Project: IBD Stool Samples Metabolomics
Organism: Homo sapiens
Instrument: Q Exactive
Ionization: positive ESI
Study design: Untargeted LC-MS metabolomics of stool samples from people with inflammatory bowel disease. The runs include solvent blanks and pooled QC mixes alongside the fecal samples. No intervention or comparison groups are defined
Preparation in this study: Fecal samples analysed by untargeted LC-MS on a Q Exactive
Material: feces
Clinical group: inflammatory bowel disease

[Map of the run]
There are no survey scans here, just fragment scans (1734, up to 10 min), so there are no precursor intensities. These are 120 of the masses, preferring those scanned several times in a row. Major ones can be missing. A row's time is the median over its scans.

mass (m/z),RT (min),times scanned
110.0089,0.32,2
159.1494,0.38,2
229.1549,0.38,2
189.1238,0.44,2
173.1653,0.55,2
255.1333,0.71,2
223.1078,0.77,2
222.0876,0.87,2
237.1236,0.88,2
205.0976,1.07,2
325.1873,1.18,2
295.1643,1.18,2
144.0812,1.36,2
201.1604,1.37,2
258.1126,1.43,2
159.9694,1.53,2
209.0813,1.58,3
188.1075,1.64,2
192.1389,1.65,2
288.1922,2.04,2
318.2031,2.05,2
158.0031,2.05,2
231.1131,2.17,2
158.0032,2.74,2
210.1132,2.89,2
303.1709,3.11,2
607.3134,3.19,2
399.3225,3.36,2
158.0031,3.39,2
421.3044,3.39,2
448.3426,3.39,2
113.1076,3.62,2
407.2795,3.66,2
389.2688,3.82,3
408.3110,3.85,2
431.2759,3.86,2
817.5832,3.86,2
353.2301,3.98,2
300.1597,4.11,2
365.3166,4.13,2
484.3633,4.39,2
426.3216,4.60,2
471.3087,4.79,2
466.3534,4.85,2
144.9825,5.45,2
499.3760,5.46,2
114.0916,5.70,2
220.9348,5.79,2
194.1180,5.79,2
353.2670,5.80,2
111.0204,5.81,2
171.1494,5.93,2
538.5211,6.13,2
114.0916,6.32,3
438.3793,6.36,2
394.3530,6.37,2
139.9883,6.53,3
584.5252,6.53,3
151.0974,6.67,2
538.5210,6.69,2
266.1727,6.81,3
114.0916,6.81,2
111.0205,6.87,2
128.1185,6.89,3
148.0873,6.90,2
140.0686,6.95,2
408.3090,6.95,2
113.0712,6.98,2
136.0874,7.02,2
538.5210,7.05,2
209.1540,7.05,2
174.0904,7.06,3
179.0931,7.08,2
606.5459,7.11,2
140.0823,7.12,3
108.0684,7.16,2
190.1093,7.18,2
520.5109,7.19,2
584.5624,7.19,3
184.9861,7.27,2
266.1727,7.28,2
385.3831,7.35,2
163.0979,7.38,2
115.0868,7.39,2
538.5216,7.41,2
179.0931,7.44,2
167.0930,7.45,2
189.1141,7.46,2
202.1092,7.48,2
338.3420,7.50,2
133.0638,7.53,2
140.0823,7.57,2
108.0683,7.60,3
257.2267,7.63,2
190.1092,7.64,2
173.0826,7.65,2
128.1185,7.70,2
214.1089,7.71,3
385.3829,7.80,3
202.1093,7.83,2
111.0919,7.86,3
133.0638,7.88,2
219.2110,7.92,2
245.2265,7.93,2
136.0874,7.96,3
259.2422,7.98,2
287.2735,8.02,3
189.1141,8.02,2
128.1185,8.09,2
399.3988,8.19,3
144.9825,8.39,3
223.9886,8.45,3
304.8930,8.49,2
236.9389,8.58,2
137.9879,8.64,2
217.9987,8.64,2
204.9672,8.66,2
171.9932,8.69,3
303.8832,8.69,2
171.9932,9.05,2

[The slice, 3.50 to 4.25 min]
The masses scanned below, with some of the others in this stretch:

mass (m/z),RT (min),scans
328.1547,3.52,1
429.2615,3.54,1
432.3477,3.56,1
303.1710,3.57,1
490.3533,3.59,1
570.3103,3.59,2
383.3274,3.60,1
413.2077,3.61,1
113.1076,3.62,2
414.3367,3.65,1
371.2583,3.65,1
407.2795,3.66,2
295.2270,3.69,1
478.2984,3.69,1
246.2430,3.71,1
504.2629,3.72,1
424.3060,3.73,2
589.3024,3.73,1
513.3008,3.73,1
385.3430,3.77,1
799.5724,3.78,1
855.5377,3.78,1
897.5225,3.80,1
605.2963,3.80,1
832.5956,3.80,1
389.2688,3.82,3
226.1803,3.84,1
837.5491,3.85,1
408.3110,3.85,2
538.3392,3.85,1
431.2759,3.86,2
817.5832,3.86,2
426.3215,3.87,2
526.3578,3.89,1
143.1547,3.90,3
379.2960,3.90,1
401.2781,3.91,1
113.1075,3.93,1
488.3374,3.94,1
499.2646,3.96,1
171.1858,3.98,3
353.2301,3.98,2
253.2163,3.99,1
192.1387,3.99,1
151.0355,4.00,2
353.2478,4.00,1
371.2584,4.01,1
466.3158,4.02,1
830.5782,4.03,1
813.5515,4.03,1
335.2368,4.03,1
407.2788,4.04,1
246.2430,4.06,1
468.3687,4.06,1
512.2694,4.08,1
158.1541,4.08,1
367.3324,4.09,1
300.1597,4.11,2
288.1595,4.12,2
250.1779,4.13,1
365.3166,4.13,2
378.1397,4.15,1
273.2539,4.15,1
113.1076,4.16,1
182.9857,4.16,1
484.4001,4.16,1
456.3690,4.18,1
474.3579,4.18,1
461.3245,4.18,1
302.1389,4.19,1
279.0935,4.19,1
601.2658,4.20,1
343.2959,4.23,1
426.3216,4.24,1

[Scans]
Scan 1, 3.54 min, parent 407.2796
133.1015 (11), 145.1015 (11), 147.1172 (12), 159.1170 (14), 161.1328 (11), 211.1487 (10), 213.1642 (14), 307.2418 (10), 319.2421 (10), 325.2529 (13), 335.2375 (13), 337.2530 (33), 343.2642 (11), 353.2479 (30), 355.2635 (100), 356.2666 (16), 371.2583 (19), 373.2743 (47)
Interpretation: Assigned product ions: 213.1642 C16H21+, 159.1170 C12H15+, 147.1172 C11H15+. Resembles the [M+H]+ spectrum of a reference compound (CC(CCC(=O)OCC=CCO)C1CCC2C3C(=O)CC4CC(O)CCC4(C)C3CCC12C, m/z 461.3262); the precursor differs by -C4H6. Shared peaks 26, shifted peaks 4. So [M+H]+ of C24H38O5. The link is tentative.

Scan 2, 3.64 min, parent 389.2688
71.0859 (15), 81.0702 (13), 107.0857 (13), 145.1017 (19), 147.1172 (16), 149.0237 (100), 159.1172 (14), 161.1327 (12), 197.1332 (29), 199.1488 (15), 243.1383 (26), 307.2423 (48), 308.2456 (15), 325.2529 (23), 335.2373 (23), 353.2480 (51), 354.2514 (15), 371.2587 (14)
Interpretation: The ion is C24H37O4+. Class: Steroids and steroid derivatives.

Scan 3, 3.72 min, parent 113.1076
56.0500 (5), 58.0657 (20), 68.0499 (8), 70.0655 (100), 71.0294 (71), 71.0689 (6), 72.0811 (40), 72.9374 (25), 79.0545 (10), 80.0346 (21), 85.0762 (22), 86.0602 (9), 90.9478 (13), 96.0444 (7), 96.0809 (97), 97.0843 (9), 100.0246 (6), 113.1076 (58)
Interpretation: Fragments: 96.0809 C6H10N+, 72.0811 C4H10N+, 70.0655 C4H8N+. The ion is C6H13N2+.

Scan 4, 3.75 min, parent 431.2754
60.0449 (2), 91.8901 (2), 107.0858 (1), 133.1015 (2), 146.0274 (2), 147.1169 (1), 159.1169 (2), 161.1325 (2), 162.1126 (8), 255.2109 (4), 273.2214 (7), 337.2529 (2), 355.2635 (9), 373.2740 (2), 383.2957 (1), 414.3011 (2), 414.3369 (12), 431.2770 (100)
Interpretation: By mass alone: 162.1126 C7H16NO3+, 161.1325 C12H17+, 159.1169 C12H15+, 133.1015 C10H13+, 60.0449 C2H6NO+.

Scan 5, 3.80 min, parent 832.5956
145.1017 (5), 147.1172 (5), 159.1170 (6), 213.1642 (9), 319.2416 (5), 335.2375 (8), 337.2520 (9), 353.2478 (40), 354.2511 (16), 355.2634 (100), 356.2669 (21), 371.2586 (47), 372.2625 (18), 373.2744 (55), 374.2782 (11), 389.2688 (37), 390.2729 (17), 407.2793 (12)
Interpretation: By mass alone: 159.1170 C12H15+, 147.1172 C11H15+, 145.1017 C11H13+.

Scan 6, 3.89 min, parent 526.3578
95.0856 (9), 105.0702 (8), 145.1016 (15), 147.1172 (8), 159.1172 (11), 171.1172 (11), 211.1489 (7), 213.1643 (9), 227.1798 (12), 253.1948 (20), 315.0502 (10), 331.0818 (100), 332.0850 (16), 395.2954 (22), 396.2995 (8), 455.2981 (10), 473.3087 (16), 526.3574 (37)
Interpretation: By mass alone: 171.1172 C13H15+, 159.1172 C12H15+, 147.1172 C11H15+, 145.1016 C11H13+, 95.0856 C7H11+.

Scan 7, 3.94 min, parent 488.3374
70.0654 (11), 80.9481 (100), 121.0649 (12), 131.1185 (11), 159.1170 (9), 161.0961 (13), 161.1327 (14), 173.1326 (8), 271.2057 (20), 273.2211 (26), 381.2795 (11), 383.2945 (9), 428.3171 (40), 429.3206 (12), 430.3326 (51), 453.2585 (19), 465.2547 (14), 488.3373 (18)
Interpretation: Precursor loses C2H4O2 to 428.3171. Assigned product ions: 430.3326 C27H44NO3+, 428.3171 C27H42NO3+, 273.2211 C19H29O+. Best ion formula, uncertain: C29H46NO5+.
Candidates for C29H45NO5 [M+H]+, with the chance of each: CC(=O)OC1C(OC2CCC3(C)C(=CCC4C5CCC(=O)C5(C)CCC43)C2)OC(C)CC1N(C)C: 4%; CC(=O)OC1CCC2(C)C(CCC3C2CCC2(C)C3CC3OC4(OCC(C)CC4=NO)C(C)C32)C1: 3%; CC(=O)OC1CCC2(C)C(CCC3C2CCC2(C)C3CC3OC4(CC(C)CO4)C(=O)NC(C)C32)C1: 3%; none of these: 90%

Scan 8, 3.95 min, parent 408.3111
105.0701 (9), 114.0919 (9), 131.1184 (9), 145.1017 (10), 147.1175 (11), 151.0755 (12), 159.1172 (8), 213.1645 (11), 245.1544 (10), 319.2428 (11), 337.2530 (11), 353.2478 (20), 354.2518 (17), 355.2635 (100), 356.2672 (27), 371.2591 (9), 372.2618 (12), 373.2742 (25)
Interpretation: Precursor loses H2O + NH3 to 373.2742. Assigned ions: 373.2742 C24H37O3+, 355.2635 C24H35O2+, 337.2530 C24H33O+, 151.0755 C9H11O2+. Likely formula C24H38O4 ([M+NH4]+, ion C24H42NO4+). Class: Steroids and steroid derivatives.
Candidates for C24H38O4 [M+NH4]+, with the chance of each: Apocholic acid, CC(CCC(=O)O)C1CCC2=C3CCC4CC(O)CCC4(C)C3CC(O)C21C: 27%; 7alpha-hydroxy-3-oxo-5beta-cholan-24-oate, CC(CCC(=O)O)C1CCC2C3C(O)CC4CC(=O)CCC4(C)C3CCC12C: 16%; none of these: 57%

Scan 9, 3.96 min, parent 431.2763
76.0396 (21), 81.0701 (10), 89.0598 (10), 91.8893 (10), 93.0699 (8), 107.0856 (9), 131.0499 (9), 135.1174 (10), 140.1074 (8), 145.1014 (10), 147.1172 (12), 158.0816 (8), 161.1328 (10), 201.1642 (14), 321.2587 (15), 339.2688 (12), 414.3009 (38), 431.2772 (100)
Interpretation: Best ion formula, uncertain: C24H40NaO5+. This ion alone may not settle the call.

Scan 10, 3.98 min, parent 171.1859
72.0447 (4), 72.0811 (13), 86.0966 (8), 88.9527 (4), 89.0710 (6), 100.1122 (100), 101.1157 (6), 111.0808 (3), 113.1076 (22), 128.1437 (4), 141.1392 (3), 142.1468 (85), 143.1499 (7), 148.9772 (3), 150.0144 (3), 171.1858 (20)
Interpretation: Assigned product ions: 113.1076 C6H13N2+, 100.1122 C6H14N+, 72.0811 C4H10N+. Likely formula C10H22N2 ([M+H]+, ion C10H23N2+).
Candidates for C10H22N2 [M+H]+, with the chance of each: N,N,N',N'-tetraethylethene-1,2-diamine, CCN(C=CN(CC)CC)CC: 17%; none of these: 83%

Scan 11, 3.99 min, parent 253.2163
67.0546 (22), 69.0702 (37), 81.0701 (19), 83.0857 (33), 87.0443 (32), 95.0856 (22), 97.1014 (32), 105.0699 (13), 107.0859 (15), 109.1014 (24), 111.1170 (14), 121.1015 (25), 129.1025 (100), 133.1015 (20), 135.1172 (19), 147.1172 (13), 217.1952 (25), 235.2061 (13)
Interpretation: Precursor loses H2O to 235.2061, 2 H2O to 217.1952. By mass alone: 121.1015 C9H13+, 97.1014 C7H13+, 87.0443 C4H7O2+, 83.0857 C6H11+, 69.0702 C5H9+.

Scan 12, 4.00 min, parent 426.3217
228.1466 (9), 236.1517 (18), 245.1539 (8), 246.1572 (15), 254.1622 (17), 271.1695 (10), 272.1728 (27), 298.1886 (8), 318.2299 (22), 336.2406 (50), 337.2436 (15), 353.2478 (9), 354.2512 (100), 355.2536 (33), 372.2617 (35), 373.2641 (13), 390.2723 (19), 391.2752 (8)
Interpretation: The ion is C24H44NO5+. This scan alone may not settle the call. Much of the strong signal is not assigned to this ion.

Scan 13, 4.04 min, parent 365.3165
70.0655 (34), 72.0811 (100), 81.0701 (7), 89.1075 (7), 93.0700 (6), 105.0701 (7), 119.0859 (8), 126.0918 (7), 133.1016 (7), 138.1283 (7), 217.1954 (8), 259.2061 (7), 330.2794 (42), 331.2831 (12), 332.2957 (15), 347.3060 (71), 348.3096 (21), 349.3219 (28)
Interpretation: Precursor loses H2O to 347.3060, H2O + NH3 to 330.2794. Fragment formulas: 347.3060 C22H39N2O+, 330.2794 C22H36NO+, 72.0811 C4H10N+, 70.0655 C4H8N+. Tentatively the lipid FA 18:3;O amide of putrescine (C22H40N2O2, [M+H]+).

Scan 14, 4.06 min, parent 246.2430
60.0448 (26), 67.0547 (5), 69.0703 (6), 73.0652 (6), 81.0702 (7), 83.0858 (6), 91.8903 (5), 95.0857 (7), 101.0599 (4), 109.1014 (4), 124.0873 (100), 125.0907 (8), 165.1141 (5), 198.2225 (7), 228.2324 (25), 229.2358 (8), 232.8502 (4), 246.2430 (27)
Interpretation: Precursor loses H2O to 228.2324. Fragments: 228.2324 C14H30NO+, 60.0448 C2H6NO+. Best ion formula, uncertain: C14H32NO2+.

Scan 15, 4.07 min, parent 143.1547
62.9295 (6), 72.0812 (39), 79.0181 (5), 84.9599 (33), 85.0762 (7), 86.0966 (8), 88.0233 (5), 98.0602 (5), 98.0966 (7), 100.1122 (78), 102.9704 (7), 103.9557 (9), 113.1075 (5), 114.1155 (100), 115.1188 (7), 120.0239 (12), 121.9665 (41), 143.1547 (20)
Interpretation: Assigned product ions: 100.1122 C6H14N+, 98.0966 C6H12N+, 86.0966 C5H12N+, 72.0812 C4H10N+. Likely formula C8H18N2 ([M+H]+, ion C8H19N2+).

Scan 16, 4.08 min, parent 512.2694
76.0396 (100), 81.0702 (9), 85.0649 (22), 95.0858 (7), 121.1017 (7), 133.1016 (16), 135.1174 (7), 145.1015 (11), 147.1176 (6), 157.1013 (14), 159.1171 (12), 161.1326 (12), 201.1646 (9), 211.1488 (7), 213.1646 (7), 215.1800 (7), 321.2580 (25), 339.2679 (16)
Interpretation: Fragments: 321.2580 C24H33+, 85.0649 C5H9O+, 76.0396 C2H6NO2+. Likely formula C26H41NO7S ([M+H]+, ion C26H42NO7S+). Class: Steroids and steroid derivatives.
Candidates, with the chance of each: CC(CCC(=O)NCC(=O)O)C1CCC2C3CC=C4CC(OS(=O)(=O)O)CCC4(C)C3CCC12C as [M+H]+: 27%; CC(CCC(=O)NCC(=O)O)C1CCC2C3C(O)CC4CC(OS(=O)(=O)O)CCC4(C)C3CCC12C as [M+H-H2O]+: 5%; none of these: 68%

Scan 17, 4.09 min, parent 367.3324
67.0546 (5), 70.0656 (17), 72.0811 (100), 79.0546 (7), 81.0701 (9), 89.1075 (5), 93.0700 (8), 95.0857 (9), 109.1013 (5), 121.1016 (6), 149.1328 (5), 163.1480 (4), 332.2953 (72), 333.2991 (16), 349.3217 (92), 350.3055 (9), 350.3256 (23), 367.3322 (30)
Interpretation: Precursor loses H2O to 349.3217, H2O + NH3 to 332.2953. Fragment formulas: 349.3217 C22H41N2O+, 332.2953 C22H38NO+, 72.0811 C4H10N+, 70.0656 C4H8N+. Tentatively the lipid FA 18:2;O amide of putrescine (C22H42N2O2, [M+H]+).

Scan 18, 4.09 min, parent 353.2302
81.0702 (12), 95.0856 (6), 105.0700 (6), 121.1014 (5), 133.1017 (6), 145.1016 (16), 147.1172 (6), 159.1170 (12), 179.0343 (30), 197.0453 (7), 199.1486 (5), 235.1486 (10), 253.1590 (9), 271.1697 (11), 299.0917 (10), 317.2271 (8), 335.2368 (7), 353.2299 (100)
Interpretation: Best ion formula, uncertain: C18H34NaO5+. This scan alone may not settle the call.

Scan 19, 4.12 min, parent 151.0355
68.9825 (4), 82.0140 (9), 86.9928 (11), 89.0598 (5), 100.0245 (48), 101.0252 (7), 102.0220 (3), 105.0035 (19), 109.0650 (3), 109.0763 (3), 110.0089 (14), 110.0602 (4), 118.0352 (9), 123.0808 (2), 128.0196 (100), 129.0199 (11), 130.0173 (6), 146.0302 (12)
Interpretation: Reads as magnesium adduct ion (MgC5H7N2O2+).

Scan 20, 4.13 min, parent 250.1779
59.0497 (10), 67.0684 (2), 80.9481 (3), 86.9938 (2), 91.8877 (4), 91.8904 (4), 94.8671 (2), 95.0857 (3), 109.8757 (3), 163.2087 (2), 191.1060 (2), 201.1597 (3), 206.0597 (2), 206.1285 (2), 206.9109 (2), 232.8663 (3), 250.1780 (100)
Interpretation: The ion is C13H25NNaO2+. This ion alone may not settle the call.

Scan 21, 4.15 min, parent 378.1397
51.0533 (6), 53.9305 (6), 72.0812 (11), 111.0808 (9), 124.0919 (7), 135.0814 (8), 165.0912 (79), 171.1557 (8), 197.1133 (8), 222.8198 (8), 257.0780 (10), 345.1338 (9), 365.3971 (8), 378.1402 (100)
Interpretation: Best ion formula, uncertain: C21H22NaO5+. What was isolated is the M+1 isotope of that ion.

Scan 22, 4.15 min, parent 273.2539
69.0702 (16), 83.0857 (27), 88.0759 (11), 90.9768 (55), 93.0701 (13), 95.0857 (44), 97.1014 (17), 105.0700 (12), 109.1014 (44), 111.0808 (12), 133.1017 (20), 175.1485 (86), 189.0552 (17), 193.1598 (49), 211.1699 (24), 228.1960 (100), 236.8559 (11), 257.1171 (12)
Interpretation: Precursor loses C2H7N to 228.1960. By mass alone: 109.1014 C8H13+, 97.1014 C7H13+, 95.0857 C7H11+, 83.0857 C6H11+, 69.0702 C5H9+.

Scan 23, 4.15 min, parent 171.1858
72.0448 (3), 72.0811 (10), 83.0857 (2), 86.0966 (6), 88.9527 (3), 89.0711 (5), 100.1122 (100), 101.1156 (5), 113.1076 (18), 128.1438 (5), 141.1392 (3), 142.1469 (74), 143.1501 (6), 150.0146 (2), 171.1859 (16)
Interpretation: Fragment formulas: 128.1438 C8H18N+, 113.1076 C6H13N2+, 100.1122 C6H14N+, 86.0966 C5H12N+, 72.0811 C4H10N+. Likely formula C10H22N2 ([M+H]+, ion C10H23N2+).
Candidates for C10H22N2 [M+H]+, with the chance of each: N,N,N',N'-tetraethylethene-1,2-diamine, CCN(C=CN(CC)CC)CC: 17%; none of these: 83%

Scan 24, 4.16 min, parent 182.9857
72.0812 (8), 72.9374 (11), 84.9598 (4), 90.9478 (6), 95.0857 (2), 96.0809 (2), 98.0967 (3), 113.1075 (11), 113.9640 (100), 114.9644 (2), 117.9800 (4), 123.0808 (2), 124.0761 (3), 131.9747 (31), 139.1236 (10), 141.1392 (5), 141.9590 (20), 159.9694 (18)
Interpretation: Likely inorganic or metal-containing ion.

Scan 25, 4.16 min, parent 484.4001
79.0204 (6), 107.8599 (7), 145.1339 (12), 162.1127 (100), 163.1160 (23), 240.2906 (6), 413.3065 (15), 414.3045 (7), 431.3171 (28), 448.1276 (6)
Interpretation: By mass alone: 162.1127 C7H16NO3+, 145.1339 C7H17N2O+.

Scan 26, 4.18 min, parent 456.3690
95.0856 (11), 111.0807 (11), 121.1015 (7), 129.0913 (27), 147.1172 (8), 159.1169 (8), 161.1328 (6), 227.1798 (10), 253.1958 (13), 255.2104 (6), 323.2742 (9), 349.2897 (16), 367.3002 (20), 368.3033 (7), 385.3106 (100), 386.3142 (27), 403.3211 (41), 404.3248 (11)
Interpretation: Fragment formulas: 403.3211 C26H43O3+, 385.3106 C26H41O2+, 367.3002 C26H39O+, 129.0913 C7H13O2+, 111.0807 C7H11O+, 95.0856 C7H11+. Tentatively CC(O)C(O)CCC(C)C1CCC2C3C(O)CC4CC(O)CCC4(C)C3CC(O)C12C or a related isomer (C26H46O5, [M+NH4]+). Class: Steroids and steroid derivatives.
Candidates for C26H46O5 [M+NH4]+, with the chance of each: CC(O)C(O)CCC(C)C1CCC2C3C(O)CC4CC(O)CCC4(C)C3CC(O)C12C: 22%; CC(CCC(O)CCO)C1CCC2C3C(O)CC4CC(O)CCC4(C)C3CC(O)C12C: 13%; none of these: 65%

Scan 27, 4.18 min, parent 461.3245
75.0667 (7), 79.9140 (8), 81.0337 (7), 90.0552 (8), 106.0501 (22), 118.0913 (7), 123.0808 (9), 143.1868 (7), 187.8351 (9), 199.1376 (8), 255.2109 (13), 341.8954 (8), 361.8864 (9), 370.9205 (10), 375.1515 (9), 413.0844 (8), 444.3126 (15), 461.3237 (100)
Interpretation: Elutes with scan 26, and together they fit one molecule, C26H46O5, as [M+NH4]+ there and [M+Na]+ here. So this ion is probably C26H46NaO5+.

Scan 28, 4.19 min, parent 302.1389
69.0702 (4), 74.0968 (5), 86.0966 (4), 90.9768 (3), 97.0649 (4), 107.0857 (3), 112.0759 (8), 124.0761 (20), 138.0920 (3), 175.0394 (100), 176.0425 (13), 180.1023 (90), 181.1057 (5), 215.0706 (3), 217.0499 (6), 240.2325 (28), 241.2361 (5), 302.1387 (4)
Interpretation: Assigned product ions: 180.1023 C10H14NO2+, 175.0394 C10H7O3+, 124.0761 C7H10NO+, 112.0759 C6H10NO+. Likely formula C17H19NO4 ([M+H]+, ion C17H20NO4+).
Candidates for C17H19NO4 [M+H]+, with the chance of each: CC(=O)C(=Cc1ccc2c(c1)OCO2)C(=O)N1CCCCC1 (in silico): 15%; none of these: 85%

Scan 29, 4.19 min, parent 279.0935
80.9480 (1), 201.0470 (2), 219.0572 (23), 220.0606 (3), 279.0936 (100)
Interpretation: Best ion formula, uncertain: C18H16OP+.

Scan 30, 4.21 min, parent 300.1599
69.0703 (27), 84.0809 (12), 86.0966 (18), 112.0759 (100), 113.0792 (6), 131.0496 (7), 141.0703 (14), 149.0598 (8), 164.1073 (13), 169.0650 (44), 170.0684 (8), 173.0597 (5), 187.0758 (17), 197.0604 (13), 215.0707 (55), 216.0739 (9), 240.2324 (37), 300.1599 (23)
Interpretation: Peaks explained: 215.0707 C13H11O3+, 169.0650 C12H9O+, 112.0759 C6H10NO+. Tentatively O=C(C=CC=CC=Cc1ccc(O)c(O)c1)N1CCCCC1 (C18H21NO3, [M+H]+).
Candidates for C18H21NO3 [M+H]+, with the chance of each: O=C(C=CC=CC=Cc1ccc(O)c(O)c1)N1CCCCC1: 55%; none of these: 45%

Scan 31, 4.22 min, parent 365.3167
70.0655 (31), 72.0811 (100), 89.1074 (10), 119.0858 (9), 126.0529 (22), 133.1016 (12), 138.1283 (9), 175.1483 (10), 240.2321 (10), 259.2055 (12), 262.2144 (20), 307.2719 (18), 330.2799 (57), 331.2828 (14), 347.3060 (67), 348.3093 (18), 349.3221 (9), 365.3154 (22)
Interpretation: Precursor loses H2O to 347.3060, H2O + NH3 to 330.2799. Assigned product ions: 347.3060 C22H39N2O+, 330.2799 C22H36NO+, 240.2321 C15H30NO+, 133.1016 C10H13+, 72.0811 C4H10N+, 70.0655 C4H8N+. Tentatively the lipid FA 18:3;O amide of putrescine (C22H40N2O2, [M+H]+).

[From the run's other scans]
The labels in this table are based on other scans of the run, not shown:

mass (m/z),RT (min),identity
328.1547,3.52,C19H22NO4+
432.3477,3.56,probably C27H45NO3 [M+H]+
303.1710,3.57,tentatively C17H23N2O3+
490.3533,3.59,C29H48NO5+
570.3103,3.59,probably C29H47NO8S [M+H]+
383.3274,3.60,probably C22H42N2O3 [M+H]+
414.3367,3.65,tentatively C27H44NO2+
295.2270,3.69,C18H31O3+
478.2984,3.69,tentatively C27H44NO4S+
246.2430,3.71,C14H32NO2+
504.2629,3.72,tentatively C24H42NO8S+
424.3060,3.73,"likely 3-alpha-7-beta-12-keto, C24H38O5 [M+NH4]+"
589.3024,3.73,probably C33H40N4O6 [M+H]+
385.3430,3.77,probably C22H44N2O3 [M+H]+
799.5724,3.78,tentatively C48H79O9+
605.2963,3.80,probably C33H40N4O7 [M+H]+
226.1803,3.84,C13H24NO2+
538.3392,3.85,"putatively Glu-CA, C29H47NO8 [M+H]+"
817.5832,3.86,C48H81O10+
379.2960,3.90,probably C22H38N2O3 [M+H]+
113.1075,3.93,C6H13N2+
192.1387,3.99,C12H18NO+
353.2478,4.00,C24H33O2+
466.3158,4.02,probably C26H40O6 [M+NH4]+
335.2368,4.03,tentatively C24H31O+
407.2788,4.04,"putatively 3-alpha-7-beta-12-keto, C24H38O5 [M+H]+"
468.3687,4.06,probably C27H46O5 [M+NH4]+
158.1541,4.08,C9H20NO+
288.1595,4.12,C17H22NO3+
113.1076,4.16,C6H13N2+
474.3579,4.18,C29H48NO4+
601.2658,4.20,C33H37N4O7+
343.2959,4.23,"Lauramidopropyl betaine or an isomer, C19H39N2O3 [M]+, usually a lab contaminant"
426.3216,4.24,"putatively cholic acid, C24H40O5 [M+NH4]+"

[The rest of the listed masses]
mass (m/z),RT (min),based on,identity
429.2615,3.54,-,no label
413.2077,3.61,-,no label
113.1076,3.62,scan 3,C6H13N2+
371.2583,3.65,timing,probably [M+H-2H2O]+ of the molecule that gives 424.3060 (likely 3-alpha-7-beta-12-keto)
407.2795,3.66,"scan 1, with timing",probably [M+H]+ of the molecule that gives 424.3060 (likely 3-alpha-7-beta-12-keto)
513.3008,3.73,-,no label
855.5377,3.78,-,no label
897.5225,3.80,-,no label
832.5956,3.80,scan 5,no label
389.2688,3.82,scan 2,C24H37O4+
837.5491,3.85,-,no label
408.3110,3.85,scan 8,probably C24H38O4 [M+NH4]+
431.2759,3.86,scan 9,tentatively C24H40NaO5+
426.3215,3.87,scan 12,probably C24H44NO5+ (the spectrum may be mixed)
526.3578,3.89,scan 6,no label
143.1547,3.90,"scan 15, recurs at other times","probably C8H18N2 [M+H]+ (perhaps background, or a peak's tail)"
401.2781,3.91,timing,probably [M+Na]+ of the molecule that gives 379.2960 (C22H38N2O3)
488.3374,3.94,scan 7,tentatively C29H46NO5+
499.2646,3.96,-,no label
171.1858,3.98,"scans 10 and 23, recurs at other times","probably C10H22N2 [M+H]+ (perhaps background, or a peak's tail)"
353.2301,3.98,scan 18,tentatively C18H34NaO5+
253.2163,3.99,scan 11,no label
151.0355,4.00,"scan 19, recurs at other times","probably a magnesium adduct ion (perhaps background, or a peak's tail)"
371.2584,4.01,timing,probably [M+H-2H2O]+ of the molecule that gives 407.2788 (putatively 3-alpha-7-beta-12-keto)
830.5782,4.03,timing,probably [2M+NH4]+ of the molecule that gives 407.2788 (putatively 3-alpha-7-beta-12-keto)
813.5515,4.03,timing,probably [2M+H]+ of the molecule that gives 407.2788 (putatively 3-alpha-7-beta-12-keto)
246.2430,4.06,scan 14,tentatively C14H32NO2+
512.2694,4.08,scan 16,probably C26H41NO7S [M+H]+
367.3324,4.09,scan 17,"tentatively FA 18:2;O amide of putrescine, C22H42N2O2 [M+H]+"
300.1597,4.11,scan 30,"tentatively O=C(C=CC=CC=Cc1ccc(O)c(O)c1)N1CCCCC1, C18H21NO3 [M+H]+"
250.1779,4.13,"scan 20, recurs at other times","probably C13H25NNaO2+ (perhaps background, or a peak's tail)"
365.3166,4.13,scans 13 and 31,"tentatively FA 18:3;O amide of putrescine, C22H40N2O2 [M+H]+"
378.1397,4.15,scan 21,perhaps an isotope peak of C21H22NaO5+
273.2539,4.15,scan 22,no label
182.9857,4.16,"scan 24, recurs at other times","probably an inorganic or metal-containing ion (perhaps background, or a peak's tail)"
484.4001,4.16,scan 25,no label
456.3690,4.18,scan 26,"tentatively CC(O)C(O)CCC(C)C1CCC2C3C(O)CC4CC(O)CCC4(C)C3CC(O)C12C or an isomer, C26H46O5 [M+NH4]+"
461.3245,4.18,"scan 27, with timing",probably [M+Na]+ of the molecule that gives 456.3690 (C26H46O5)
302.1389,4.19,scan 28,probably C17H19NO4 [M+H]+
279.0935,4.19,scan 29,tentatively C18H16OP+

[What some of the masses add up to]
- At 3.73 min, 3 masses probably come from one molecule, likely 3-alpha-7-beta-12-keto (C24H38O5): 424.3060 [M+NH4]+, 407.2795 [M+H]+ and 371.2583 [M+H-2H2O]+.
- At 3.90 min, 2 masses probably come from one molecule, C22H38N2O3: 379.2960 [M+H]+ and 401.2781 [M+Na]+.
- At 4.04 min, 4 masses probably come from one molecule, putatively 3-alpha-7-beta-12-keto (C24H38O5): 407.2788 [M+H]+, 371.2584 [M+H-2H2O]+, 813.5515 [2M+H]+ and 830.5782 [2M+NH4]+.
- At 4.18 min, 2 masses probably come from one molecule, tentatively CC(O)C(O)CCC(C)C1CCC2C3C(O)CC4CC(O)CCC4(C)C3CC(O)C12C or an isomer (C26H46O5): 456.3690 [M+NH4]+ and 461.3245 [M+Na]+.